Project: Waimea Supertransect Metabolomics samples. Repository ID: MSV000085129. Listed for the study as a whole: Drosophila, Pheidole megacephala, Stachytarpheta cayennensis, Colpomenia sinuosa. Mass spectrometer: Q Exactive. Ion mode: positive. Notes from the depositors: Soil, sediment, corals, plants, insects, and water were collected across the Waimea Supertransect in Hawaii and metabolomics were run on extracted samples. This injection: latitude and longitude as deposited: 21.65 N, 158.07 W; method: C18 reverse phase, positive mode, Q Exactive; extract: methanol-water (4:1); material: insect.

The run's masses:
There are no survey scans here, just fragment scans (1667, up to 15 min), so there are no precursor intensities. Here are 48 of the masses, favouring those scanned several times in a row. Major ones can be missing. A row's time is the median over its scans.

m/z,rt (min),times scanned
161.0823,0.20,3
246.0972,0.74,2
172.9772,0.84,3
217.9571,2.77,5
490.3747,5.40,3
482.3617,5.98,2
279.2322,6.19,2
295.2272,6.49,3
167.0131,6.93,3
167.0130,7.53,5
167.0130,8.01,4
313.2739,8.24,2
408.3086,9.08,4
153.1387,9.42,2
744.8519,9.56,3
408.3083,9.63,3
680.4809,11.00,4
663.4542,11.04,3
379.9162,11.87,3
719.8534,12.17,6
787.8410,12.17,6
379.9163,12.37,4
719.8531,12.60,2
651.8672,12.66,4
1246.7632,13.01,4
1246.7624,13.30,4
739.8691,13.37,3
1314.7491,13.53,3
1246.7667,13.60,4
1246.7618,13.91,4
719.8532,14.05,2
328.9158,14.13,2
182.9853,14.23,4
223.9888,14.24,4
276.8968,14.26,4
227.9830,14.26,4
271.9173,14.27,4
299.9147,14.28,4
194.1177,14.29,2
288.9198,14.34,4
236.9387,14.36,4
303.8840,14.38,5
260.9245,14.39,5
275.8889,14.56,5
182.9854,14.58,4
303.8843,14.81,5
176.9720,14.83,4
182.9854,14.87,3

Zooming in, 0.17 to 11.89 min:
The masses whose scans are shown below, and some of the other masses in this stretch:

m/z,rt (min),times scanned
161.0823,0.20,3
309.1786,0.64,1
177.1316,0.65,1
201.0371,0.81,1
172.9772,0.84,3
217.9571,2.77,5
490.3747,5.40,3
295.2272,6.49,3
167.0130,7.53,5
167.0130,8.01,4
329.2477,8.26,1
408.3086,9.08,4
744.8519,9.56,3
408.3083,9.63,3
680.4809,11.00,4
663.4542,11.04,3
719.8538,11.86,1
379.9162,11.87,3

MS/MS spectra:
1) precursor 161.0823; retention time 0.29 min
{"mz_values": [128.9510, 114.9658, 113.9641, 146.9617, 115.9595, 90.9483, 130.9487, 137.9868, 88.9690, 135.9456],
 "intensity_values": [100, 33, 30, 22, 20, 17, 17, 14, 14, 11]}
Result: Reads as inorganic or metal-containing ion.

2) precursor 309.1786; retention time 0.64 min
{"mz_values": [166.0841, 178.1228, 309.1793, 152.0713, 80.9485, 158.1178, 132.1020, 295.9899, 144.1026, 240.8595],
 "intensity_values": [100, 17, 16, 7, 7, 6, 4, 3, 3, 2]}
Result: Ion formula probably C14H26N2NaO4+.
Assigned peaks:
  152.0713 = C8H10NO2+
  158.1178 = C8H16NO2+
  166.0841 = C7H13NNaO2+
  178.1228 = C11H16NO+
  309.1793 = precursor

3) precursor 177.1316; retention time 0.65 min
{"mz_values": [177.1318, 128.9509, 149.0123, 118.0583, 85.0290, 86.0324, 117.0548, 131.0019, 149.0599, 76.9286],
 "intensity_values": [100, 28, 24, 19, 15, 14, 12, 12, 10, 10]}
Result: Composition C8H18NO3+; not identified further. What was isolated is the M+1 isotope of that ion.

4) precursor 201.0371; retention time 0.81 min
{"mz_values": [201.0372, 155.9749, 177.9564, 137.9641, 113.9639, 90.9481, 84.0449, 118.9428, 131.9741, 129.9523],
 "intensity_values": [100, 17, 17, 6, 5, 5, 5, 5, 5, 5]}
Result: Reads as inorganic or metal-containing ion.

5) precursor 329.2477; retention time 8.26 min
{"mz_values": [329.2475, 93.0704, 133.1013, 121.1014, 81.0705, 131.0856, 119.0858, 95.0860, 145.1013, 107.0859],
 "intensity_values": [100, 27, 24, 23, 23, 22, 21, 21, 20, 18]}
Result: Composition C22H33O2+; not identified further. Likely class: Fatty Acyls.
Assigned peaks:
  81.0705 = C6H9+
  93.0704 = C7H9+
  95.0860 = C7H11+
  107.0859 = C8H11+
  119.0858 = C9H11+
  121.1014 = C9H13+
  131.0856 = C10H11+
  133.1013 = C10H13+
  145.1013 = C11H13+
  329.2475 = precursor

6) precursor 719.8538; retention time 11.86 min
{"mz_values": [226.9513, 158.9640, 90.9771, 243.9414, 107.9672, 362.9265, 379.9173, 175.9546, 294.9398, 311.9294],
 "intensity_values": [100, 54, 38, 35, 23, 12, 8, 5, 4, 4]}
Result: Reads as salt cluster ion (C9H9NO21Na11+).

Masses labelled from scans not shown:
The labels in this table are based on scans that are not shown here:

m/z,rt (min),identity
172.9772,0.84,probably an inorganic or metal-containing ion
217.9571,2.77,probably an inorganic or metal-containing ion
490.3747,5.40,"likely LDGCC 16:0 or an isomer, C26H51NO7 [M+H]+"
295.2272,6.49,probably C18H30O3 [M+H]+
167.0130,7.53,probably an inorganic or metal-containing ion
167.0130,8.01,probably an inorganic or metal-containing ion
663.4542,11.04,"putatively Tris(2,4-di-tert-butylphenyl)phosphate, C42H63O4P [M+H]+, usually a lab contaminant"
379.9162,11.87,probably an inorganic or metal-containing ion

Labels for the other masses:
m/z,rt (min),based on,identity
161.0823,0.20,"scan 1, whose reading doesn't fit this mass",unlabelled
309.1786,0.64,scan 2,tentatively C14H26N2NaO4+
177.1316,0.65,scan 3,perhaps an isotope peak of C8H18NO3+
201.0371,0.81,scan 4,probably an inorganic or metal-containing ion
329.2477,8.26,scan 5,C22H33O2+
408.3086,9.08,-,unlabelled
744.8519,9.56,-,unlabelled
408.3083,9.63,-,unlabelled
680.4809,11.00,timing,"probably [M+NH4]+ of the molecule that gives 663.4542 (putatively Tris(2,4-di-tert-butylphenyl)phosphate), usually a lab contaminant"
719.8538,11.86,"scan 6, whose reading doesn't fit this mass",unlabelled

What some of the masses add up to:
- At 11.04 min, 2 masses probably come from one molecule, putatively Tris(2,4-di-tert-butylphenyl)phosphate (C42H63O4P), usually a lab contaminant: 663.4542 [M+H]+ and 680.4809 [M+NH4]+.